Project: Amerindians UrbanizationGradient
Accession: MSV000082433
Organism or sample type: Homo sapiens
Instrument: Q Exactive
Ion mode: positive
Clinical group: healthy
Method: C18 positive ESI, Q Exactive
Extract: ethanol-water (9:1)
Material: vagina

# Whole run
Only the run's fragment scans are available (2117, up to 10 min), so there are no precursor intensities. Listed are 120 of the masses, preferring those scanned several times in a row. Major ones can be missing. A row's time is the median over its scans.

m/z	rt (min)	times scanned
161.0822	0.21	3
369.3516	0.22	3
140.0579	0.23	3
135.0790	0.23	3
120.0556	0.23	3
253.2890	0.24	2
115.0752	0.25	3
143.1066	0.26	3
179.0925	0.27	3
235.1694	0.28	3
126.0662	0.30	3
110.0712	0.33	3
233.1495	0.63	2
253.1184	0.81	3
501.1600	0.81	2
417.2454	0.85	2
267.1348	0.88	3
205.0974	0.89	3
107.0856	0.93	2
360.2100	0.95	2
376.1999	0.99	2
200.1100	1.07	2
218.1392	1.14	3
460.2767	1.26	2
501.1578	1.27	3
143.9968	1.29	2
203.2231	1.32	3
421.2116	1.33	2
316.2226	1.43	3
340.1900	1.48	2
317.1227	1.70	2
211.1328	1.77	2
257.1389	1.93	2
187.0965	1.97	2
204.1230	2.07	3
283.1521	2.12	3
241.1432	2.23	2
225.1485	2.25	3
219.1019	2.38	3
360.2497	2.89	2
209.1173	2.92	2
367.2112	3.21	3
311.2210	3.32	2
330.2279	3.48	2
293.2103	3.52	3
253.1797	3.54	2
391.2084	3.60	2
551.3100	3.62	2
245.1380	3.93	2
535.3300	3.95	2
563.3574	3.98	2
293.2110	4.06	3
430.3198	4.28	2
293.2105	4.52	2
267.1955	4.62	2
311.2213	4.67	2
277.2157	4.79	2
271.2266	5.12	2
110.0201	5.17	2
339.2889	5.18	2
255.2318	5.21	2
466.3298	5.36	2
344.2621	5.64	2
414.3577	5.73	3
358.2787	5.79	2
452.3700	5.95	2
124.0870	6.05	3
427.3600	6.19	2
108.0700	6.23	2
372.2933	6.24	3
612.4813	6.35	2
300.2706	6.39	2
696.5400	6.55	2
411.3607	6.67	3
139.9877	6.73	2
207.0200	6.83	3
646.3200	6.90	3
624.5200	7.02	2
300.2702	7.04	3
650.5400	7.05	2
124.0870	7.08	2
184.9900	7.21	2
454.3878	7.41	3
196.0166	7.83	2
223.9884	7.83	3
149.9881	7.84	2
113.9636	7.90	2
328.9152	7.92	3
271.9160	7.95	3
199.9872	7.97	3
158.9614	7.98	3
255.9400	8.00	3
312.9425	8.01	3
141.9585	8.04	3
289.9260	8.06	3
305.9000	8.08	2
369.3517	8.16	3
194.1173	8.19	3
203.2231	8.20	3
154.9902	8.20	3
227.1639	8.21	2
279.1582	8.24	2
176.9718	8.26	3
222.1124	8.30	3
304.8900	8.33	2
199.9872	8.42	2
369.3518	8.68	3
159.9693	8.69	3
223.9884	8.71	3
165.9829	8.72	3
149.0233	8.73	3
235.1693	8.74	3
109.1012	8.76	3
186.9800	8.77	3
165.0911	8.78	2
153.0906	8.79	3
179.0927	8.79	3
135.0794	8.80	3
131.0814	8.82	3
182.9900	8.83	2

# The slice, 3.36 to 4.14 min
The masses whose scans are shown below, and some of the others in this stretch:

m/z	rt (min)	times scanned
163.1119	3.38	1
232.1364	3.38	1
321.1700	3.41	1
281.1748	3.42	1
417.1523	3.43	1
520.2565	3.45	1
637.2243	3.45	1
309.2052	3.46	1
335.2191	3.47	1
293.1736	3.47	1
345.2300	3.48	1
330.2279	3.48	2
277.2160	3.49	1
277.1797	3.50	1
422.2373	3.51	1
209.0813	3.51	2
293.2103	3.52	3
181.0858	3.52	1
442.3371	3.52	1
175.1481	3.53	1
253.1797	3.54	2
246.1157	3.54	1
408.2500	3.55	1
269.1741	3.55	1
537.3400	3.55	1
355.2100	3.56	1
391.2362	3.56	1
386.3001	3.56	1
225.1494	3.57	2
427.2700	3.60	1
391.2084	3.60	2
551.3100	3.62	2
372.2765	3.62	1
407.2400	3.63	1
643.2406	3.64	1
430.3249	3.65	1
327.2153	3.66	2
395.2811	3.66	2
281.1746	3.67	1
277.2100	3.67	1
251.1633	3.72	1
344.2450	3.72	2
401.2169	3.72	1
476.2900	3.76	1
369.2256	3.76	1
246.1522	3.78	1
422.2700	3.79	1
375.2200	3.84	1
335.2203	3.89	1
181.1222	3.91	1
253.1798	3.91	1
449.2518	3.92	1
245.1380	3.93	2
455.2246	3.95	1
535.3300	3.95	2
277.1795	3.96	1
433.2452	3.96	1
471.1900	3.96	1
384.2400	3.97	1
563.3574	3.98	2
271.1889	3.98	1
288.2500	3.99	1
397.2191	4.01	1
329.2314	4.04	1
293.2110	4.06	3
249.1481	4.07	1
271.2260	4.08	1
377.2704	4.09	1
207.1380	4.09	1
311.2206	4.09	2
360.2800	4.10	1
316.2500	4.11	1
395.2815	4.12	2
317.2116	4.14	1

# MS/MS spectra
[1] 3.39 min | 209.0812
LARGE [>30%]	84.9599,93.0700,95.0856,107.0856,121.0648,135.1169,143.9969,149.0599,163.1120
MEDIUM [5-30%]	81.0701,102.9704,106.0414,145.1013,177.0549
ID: The ion is C11H13O4+.
Candidates for C11H14O5 [M+H-H2O]+, with the chance of each:
- 0.17 Genipin, COC(=O)C1=COC(O)C2C(CO)=CCC12
- 0.83 none of these
Assigned peaks:
- 81.0701 C6H9+
- 93.0700 C7H9+
- 95.0856 C7H11+
- 106.0414 C7H6O+•
- 107.0856 C8H11+
- 121.0648 C8H9O+ loss of C3H4O3
- 149.0599 C9H9O2+ loss of C2H4O2
- 177.0549 C10H9O3+ loss of CH4O

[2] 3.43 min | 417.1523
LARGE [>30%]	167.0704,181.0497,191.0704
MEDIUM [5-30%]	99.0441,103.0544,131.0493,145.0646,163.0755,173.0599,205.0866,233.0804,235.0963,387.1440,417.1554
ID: Tentative composition C22H25O8+. This scan alone may not settle the call.
Assigned peaks:
- 99.0441 C5H7O2+
- 103.0544 C8H7+
- 131.0493 C9H7O+
- 145.0646 C10H9O+
- 163.0755 C10H11O2+
- 167.0704 C9H11O3+
- 173.0599 C11H9O2+
- 181.0497 C9H9O4+
- 191.0704 C11H11O3+
- 205.0866 C12H13O3+
- 233.0804 C13H13O4+
- 235.0963 C13H15O4+
- 387.1440 C21H23O7+ loss of CH2O
- 417.1554 C22H25O8+ precursor

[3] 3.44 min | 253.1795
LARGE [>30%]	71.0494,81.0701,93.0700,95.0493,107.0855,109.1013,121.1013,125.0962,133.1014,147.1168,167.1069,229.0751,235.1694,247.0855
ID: Likely formula C15H24O3 ([M+H]+, ion C15H25O3+).
Assigned peaks:
- 71.0494 C4H7O+
- 81.0701 C6H9+
- 93.0700 C7H9+
- 95.0493 C6H7O+
- 107.0855 C8H11+
- 109.1013 C8H13+
- 125.0962 C8H13O+
- 147.1168 C11H15+
- 167.1069 C10H15O2+ loss of C5H10O
- 235.1694 C15H23O2+ loss of H2O

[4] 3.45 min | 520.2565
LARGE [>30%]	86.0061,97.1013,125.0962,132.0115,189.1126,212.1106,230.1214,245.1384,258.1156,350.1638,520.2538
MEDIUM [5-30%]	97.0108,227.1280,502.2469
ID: Precursor loses H2O to 502.2469. By mass alone: 97.1013 C7H13+. Ranked ion formulas (unconfirmed): C24H42NO9S+ 0.40. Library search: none.

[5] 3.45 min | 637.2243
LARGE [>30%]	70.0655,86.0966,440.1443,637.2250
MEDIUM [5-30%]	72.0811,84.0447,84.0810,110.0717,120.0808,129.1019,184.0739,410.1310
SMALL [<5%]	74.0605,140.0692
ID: By mass alone: 120.0808 C8H10N+, 86.0966 C5H12N+, 84.0810 C5H10N+, 84.0447 C4H6NO+, 74.0605 C3H8NO+, 72.0811 C4H10N+, 70.0655 C4H8N+. Often a marker: 120.0808 (phenylalanine immonium), 84.0810 (lysine or pipecolate immonium), 84.0447 (glutamate or glutamine fragment); isomers are possible. Ranked ion formulas (unconfirmed): C29H37N2O14+ 0.17. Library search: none.

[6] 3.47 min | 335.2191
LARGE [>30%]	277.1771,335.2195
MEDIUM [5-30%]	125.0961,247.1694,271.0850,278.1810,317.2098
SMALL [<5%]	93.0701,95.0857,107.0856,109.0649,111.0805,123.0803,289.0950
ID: Likely formula C18H32O4 ([M+Na]+, ion C18H32NaO4+).
Assigned peaks:
- 93.0701 C7H9+
- 95.0857 C7H11+
- 107.0856 C8H11+
- 109.0649 C7H9O+
- 123.0803 C8H11O+
- 125.0961 C8H13O+
- 247.1694 C16H23O2+
- 277.1771 C15H26NaO3+ loss of C3H6O
- 317.2098 C18H30NaO3+ loss of H2O
- 335.2195 C18H32NaO4+ precursor

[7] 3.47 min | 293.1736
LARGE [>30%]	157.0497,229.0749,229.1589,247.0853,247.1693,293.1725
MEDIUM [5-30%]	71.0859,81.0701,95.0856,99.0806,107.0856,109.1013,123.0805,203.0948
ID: Precursor loses CH2O2 to 247.1693, CH2O2 + H2O to 229.1589. By mass alone: 109.1013 C8H13+, 107.0856 C8H11+, 95.0856 C7H11+, 81.0701 C6H9+, 71.0859 C5H11+. Formula: undetermined. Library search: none.

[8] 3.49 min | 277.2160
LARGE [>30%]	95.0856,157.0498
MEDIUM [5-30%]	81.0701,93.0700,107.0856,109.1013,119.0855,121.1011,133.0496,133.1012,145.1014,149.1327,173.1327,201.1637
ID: Likely formula C18H28O2 ([M+H]+, ion C18H29O2+).
Candidates for C18H28O2 [M+H]+, with the chance of each:
- 0.07 Bolandiol, CC12CCC3C4CCC(O)C=C4CCC3C1CCC2O
- 0.04 CC(=O)CCC=C(C)C=CC1=C(C)C(O)CCC1(C)C
- 0.89 none of these
Assigned peaks:
- 81.0701 C6H9+
- 93.0700 C7H9+
- 95.0856 C7H11+
- 107.0856 C8H11+
- 109.1013 C8H13+
- 119.0855 C9H11+
- 145.1014 C11H13+
- 149.1327 C11H17+
- 173.1327 C13H17+
- 201.1637 C15H21+ loss of C3H8O2

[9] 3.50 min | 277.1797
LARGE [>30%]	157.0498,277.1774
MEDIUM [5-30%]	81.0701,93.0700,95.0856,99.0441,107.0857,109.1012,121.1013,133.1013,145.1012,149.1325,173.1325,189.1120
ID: By mass alone: 173.1325 C13H17+, 149.1325 C11H17+, 145.1012 C11H13+, 109.1012 C8H13+, 107.0857 C8H11+, 95.0856 C7H11+, 93.0700 C7H9+, 81.0701 C6H9+. Formula: undetermined. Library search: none.

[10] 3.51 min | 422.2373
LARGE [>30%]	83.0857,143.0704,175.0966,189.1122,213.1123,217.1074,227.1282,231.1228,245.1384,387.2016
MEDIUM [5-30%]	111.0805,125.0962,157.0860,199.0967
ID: Tentative composition C19H36NO9+.
Assigned peaks:
- 83.0857 C6H11+
- 111.0805 C7H11O+
- 125.0962 C8H13O+
- 143.0704 C7H11O3+
- 157.0860 C8H13O3+
- 175.0966 C8H15O4+
- 189.1122 C9H17O4+
- 199.0967 C10H15O4+
- 213.1123 C11H17O4+
- 217.1074 C10H17O5+
- 227.1282 C12H19O4+
- 231.1228 C11H19O5+
- 245.1384 C12H21O5+
- 387.2016 C19H31O8+ loss of H2O + NH3

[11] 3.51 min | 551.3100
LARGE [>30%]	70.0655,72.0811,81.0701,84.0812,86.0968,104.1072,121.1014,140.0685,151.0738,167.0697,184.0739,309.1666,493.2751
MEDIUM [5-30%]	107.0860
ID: By mass alone: 107.0860 C8H11+, 104.1072 C5H14NO+, 86.0968 C5H12N+, 84.0812 C5H10N+, 81.0701 C6H9+, 72.0811 C4H10N+, 70.0655 C4H8N+. Often a marker: 104.1072 (choline), 84.0812 (lysine or pipecolate immonium), 70.0655 (proline immonium); isomers are possible. Formula: undetermined. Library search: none.

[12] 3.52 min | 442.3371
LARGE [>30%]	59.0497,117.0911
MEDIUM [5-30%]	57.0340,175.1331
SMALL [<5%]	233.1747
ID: Likely PPG (7), CC(O)COC(C)COC(C)COC(C)COC(C)COC(C)COC(C)CO (C21H44O8, [M+NH4]+).
Candidates for C21H44O8 [M+NH4]+, with the chance of each:
- 0.86 PPG (7), CC(O)COC(C)COC(C)COC(C)COC(C)COC(C)COC(C)CO
- 0.03 CC(O)COCC(C)OCC(C)OCC(C)OCC(C)OCC(C)OCC(C)O
- 0.11 none of these
Assigned peaks:
- 57.0340 C3H5O+
- 59.0497 C3H7O+
- 117.0911 C6H13O2+
- 175.1331 C9H19O3+

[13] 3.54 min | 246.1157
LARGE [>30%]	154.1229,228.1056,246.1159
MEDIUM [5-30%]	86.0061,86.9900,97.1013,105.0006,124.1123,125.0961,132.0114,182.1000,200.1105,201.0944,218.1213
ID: Likely formula C11H19NO3S ([M+H]+, ion C11H20NO3S+).
Candidates for C11H19NO3S [M+H]+, with the chance of each:
- 0.19 CCCCCCC(=O)C1NC(C(=O)O)CS1 (in silico)
- 0.03 6-hexyl-5-oxothiomorpholine-3-carboxylic acid, CCCCCCC1SCC(C(=O)O)NC1=O
- 0.78 none of these
Assigned peaks:
- 86.0061 C3H4NS+
- 86.9900 C3H3OS+
- 97.1013 C7H13+
- 105.0006 C3H5O2S+
- 124.1123 C8H14N+
- 125.0961 C8H13O+
- 132.0114 C4H6NO2S+
- 154.1229 C9H16NO+ loss of C2H4O2S
- 182.1000 C10H16NS+ loss of CH2O2 + H2O
- 200.1105 C10H18NOS+ loss of CH2O2
- 201.0944 C10H17O2S+ loss of CH3NO
- 218.1213 C10H20NO2S+ loss of CO
- 228.1056 C11H18NO2S+ loss of H2O
- 246.1159 C11H20NO3S+ precursor

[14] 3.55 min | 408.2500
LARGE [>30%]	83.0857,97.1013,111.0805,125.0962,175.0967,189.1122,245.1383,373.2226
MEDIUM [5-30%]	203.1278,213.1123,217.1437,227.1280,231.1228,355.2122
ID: By mass alone: 97.1013 C7H13+, 83.0857 C6H11+. Formula: undetermined. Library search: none.

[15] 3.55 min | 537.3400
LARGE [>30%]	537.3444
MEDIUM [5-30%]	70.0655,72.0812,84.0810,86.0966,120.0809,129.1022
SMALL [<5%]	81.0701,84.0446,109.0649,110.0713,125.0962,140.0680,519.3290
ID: Precursor loses H2O to 519.3290. By mass alone: 120.0809 C8H10N+, 86.0966 C5H12N+, 84.0810 C5H10N+, 84.0446 C4H6NO+, 81.0701 C6H9+, 72.0812 C4H10N+, 70.0655 C4H8N+. Often a marker: 120.0809 (phenylalanine immonium), 84.0810 (lysine or pipecolate immonium), 84.0446 (glutamate or glutamine fragment); isomers are possible. Formula: undetermined. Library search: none.

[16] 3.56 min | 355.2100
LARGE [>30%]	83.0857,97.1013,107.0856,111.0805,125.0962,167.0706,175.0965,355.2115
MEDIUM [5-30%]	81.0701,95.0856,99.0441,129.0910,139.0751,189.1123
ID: Tentative composition C19H31O6+.
Assigned peaks:
- 81.0701 C6H9+
- 83.0857 C6H11+
- 95.0856 C7H11+
- 97.1013 C7H13+
- 99.0441 C5H7O2+
- 107.0856 C8H11+
- 111.0805 C7H11O+
- 125.0962 C8H13O+
- 129.0910 C7H13O2+
- 139.0751 C8H11O2+
- 167.0706 C9H11O3+
- 175.0965 C8H15O4+
- 189.1123 C9H17O4+
- 355.2115 C19H31O6+ precursor

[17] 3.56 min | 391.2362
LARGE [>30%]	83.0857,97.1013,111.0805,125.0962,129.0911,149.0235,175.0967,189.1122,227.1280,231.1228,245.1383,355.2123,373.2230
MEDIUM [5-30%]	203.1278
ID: By mass alone: 97.1013 C7H13+, 83.0857 C6H11+. Ranked ion formulas (unconfirmed): C20H31N4O4+ 0.10. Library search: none.

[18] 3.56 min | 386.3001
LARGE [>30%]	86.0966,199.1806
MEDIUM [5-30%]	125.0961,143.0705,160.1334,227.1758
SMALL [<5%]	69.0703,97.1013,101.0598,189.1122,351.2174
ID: Likely formula C20H39N3O4 ([M+H]+, ion C20H40N3O4+).
Assigned peaks:
- 86.0966 C5H12N+
- 97.1013 C7H13+
- 125.0961 C8H13O+
- 143.0705 C7H11O3+
- 160.1334 C8H18NO2+
- 199.1806 C11H23N2O+
- 227.1758 C12H23N2O2+

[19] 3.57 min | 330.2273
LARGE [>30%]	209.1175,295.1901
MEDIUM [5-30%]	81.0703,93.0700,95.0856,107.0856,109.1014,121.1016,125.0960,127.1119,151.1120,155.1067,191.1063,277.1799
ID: Likely formula C17H28O5 ([M+NH4]+, ion C17H32NO5+).
Assigned peaks:
- 81.0703 C6H9+
- 93.0700 C7H9+
- 95.0856 C7H11+
- 107.0856 C8H11+
- 109.1014 C8H13+
- 125.0960 C8H13O+
- 127.1119 C8H15O+
- 151.1120 C10H15O+
- 155.1067 C9H15O2+
- 277.1799 C17H25O3+ loss of 2 H2O + NH3
- 295.1901 C17H27O4+ loss of H2O + NH3

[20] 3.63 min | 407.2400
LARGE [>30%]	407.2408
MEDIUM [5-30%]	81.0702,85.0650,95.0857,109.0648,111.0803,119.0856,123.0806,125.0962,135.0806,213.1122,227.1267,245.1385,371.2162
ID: By mass alone: 119.0856 C9H11+, 95.0857 C7H11+, 81.0702 C6H9+. Ranked ion formulas (unconfirmed): C18H35N2O8+ 0.15. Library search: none.

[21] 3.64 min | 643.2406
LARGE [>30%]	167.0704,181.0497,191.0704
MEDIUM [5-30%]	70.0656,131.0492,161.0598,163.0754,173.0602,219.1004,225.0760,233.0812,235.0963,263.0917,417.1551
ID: Level 2: HDPP-syringaresinol | C33H38O13 | [M+H]+ | COc1cc(C(=O)C(CO)Oc2c(OC)cc(C3OCC4C(c5cc(OC)c(O)c(OC)c5)OCC34)cc2OC)cc(OC)c1O No standard was run, so an isomer is possible.
Assigned peaks:
- 131.0492 C9H7O+
- 161.0598 C10H9O2+
- 163.0754 C10H11O2+
- 167.0704 C9H11O3+
- 173.0602 C11H9O2+
- 181.0497 C9H9O4+
- 191.0704 C11H11O3+
- 225.0760 C11H13O5+
- 233.0812 C13H13O4+
- 235.0963 C13H15O4+
- 263.0917 C14H15O5+
- 417.1551 C22H25O8+

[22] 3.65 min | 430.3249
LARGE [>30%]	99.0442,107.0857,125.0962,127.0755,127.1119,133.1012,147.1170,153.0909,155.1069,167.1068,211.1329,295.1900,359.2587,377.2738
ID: By mass alone: 147.1170 C11H15+, 107.0857 C8H11+. Formula: undetermined. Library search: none.

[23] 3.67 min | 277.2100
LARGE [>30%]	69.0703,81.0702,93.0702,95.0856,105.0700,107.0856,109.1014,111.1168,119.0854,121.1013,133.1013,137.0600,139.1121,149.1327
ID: By mass alone: 69.0703 C5H9+. Formula: undetermined. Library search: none.

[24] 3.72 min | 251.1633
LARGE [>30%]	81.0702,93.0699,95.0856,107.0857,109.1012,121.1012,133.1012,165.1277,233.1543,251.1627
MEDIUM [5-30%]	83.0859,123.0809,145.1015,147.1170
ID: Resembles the [M+H-H2O]+ spectrum of FA 18:3;O2 (m/z 293.2111); the precursor differs by -C3H6. Ion formula C15H23O3+. Treat the relationship as a lead only.
Assigned peaks:
- 81.0702 C6H9+
- 83.0859 C6H11+
- 93.0699 C7H9+
- 95.0856 C7H11+
- 107.0857 C8H11+
- 109.1012 C8H13+
- 123.0809 C8H11O+
- 145.1015 C11H13+
- 147.1170 C11H15+
- 233.1543 C15H21O2+ loss of H2O
- 251.1627 C15H23O3+ precursor

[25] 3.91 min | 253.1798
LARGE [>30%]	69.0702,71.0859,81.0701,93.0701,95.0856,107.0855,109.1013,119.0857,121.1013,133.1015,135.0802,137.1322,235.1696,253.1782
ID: [M+H]+ of C15H24O3. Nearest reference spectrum Walleminone, C=C1CC(O)C(O)C(C)C(=O)CC2C1CC2(C)C; the fit is partial, so an isomer is as likely. Could also be 7-methylidene-10-oxo-4-propan-2-ylundec-5-enoic acid (C=C(C=CC(CCC(=O)O)C(C)C)CCC(C)=O).
Assigned peaks:
- 69.0702 C5H9+
- 81.0701 C6H9+
- 93.0701 C7H9+
- 95.0856 C7H11+
- 107.0855 C8H11+
- 109.1013 C8H13+
- 119.0857 C9H11+
- 235.1696 C15H23O2+ loss of H2O
- 253.1782 C15H25O3+ precursor

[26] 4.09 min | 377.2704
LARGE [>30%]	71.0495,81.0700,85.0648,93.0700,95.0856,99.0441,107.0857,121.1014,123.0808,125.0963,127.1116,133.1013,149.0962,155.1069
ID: Tentative composition C23H37O4+. This ion alone may not settle the call.
Assigned peaks:
- 71.0495 C4H7O+
- 81.0700 C6H9+
- 85.0648 C5H9O+
- 93.0700 C7H9+
- 95.0856 C7H11+
- 99.0441 C5H7O2+
- 107.0857 C8H11+
- 123.0808 C8H11O+
- 125.0963 C8H13O+
- 127.1116 C8H15O+
- 149.0962 C10H13O+
- 155.1069 C9H15O2+

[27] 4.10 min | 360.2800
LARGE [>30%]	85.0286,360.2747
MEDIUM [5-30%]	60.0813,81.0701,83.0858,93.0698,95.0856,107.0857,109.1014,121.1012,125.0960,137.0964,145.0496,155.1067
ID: By mass alone: 137.0964 C9H13O+, 109.1014 C8H13+, 107.0857 C8H11+, 95.0856 C7H11+, 93.0698 C7H9+, 85.0286 C4H5O2+, 83.0858 C6H11+, 81.0701 C6H9+, 60.0813 C3H10N+. Often a marker: 85.0286 (the acylcarnitine marker); isomers are possible. Formula: undetermined. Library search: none.

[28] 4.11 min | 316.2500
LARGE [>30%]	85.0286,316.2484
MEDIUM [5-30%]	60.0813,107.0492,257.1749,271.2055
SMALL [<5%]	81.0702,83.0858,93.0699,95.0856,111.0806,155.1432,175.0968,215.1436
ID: Fragments are those of a acylcarnitine. Mass fits CAR 10:0, C17H33NO4, as [M+H]+. Branching and the place of the chain on the backbone are not determined.
Assigned peaks:
- 60.0813 C3H10N+
- 83.0858 C6H11+
- 85.0286 C4H5O2+
- 95.0856 C7H11+
- 107.0492 C7H7O+
- 111.0806 C7H11O+
- 155.1432 C10H19O+
- 175.0968 C8H15O4+
- 257.1749 C14H25O4+ loss of C3H9N
- 316.2484 C17H34NO4+ precursor

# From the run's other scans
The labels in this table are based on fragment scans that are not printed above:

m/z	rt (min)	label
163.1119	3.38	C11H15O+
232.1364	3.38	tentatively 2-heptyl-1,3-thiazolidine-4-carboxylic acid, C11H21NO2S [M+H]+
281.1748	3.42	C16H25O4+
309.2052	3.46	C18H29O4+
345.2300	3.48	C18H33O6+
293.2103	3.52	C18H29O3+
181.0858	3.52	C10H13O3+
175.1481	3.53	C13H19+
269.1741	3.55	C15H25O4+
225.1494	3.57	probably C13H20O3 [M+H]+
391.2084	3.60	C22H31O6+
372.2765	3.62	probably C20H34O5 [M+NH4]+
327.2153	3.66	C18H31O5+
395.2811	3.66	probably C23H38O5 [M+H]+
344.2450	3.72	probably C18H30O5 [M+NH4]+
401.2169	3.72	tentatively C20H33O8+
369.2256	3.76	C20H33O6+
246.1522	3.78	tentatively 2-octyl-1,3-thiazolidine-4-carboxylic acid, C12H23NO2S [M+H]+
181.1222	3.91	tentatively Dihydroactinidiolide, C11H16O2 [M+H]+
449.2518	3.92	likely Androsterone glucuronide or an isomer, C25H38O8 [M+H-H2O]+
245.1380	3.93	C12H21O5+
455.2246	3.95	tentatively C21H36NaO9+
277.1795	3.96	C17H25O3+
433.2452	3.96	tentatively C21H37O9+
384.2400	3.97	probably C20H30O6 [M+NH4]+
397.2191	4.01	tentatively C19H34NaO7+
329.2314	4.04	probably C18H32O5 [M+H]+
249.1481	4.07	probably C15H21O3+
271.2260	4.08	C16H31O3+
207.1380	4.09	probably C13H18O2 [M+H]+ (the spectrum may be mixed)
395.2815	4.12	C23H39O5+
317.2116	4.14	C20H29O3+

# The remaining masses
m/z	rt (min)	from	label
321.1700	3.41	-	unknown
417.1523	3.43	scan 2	tentatively C22H25O8+
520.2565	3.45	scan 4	unknown
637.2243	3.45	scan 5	unknown
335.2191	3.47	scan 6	probably C18H32O4 [M+Na]+
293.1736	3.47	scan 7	unknown
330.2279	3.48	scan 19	probably C17H28O5 [M+NH4]+
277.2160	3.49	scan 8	probably C18H28O2 [M+H]+
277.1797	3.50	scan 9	unknown
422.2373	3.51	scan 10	tentatively C19H36NO9+
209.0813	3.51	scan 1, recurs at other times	C11H13O4+ (perhaps background, or a peak's tail)
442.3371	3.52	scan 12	likely PPG (7), C21H44O8 [M+NH4]+, usually a lab contaminant
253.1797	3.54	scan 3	probably C15H24O3 [M+H]+
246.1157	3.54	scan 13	probably C11H19NO3S [M+H]+
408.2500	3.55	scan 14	unknown
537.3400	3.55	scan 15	unknown
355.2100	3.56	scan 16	tentatively C19H31O6+
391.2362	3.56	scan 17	unknown
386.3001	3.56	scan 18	probably C20H39N3O4 [M+H]+
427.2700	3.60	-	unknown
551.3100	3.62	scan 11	unknown
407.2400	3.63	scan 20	unknown
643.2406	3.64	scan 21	putatively HDPP-syringaresinol, C33H38O13 [M+H]+
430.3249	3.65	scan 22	unknown
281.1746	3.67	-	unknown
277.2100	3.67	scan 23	unknown
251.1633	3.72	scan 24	C15H23O3+
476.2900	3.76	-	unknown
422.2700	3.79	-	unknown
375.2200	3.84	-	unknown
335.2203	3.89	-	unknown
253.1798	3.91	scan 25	tentatively Walleminone or an isomer, C15H24O3 [M+H]+
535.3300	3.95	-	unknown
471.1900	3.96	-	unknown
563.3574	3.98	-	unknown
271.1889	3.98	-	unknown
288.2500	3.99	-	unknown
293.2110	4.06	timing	probably [M+H-2H2O]+ of the molecule that gives 329.2314 (C18H32O5)
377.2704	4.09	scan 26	tentatively C23H37O4+
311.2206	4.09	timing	probably [M+H-H2O]+ of the molecule that gives 329.2314 (C18H32O5)
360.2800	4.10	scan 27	unknown
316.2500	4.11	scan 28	CAR 10:0, C17H33NO4 [M+H]+

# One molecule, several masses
- At 4.04 min, 3 masses probably come from one molecule, C18H32O5: 329.2314 [M+H]+, 311.2206 [M+H-H2O]+ and 293.2110 [M+H-2H2O]+.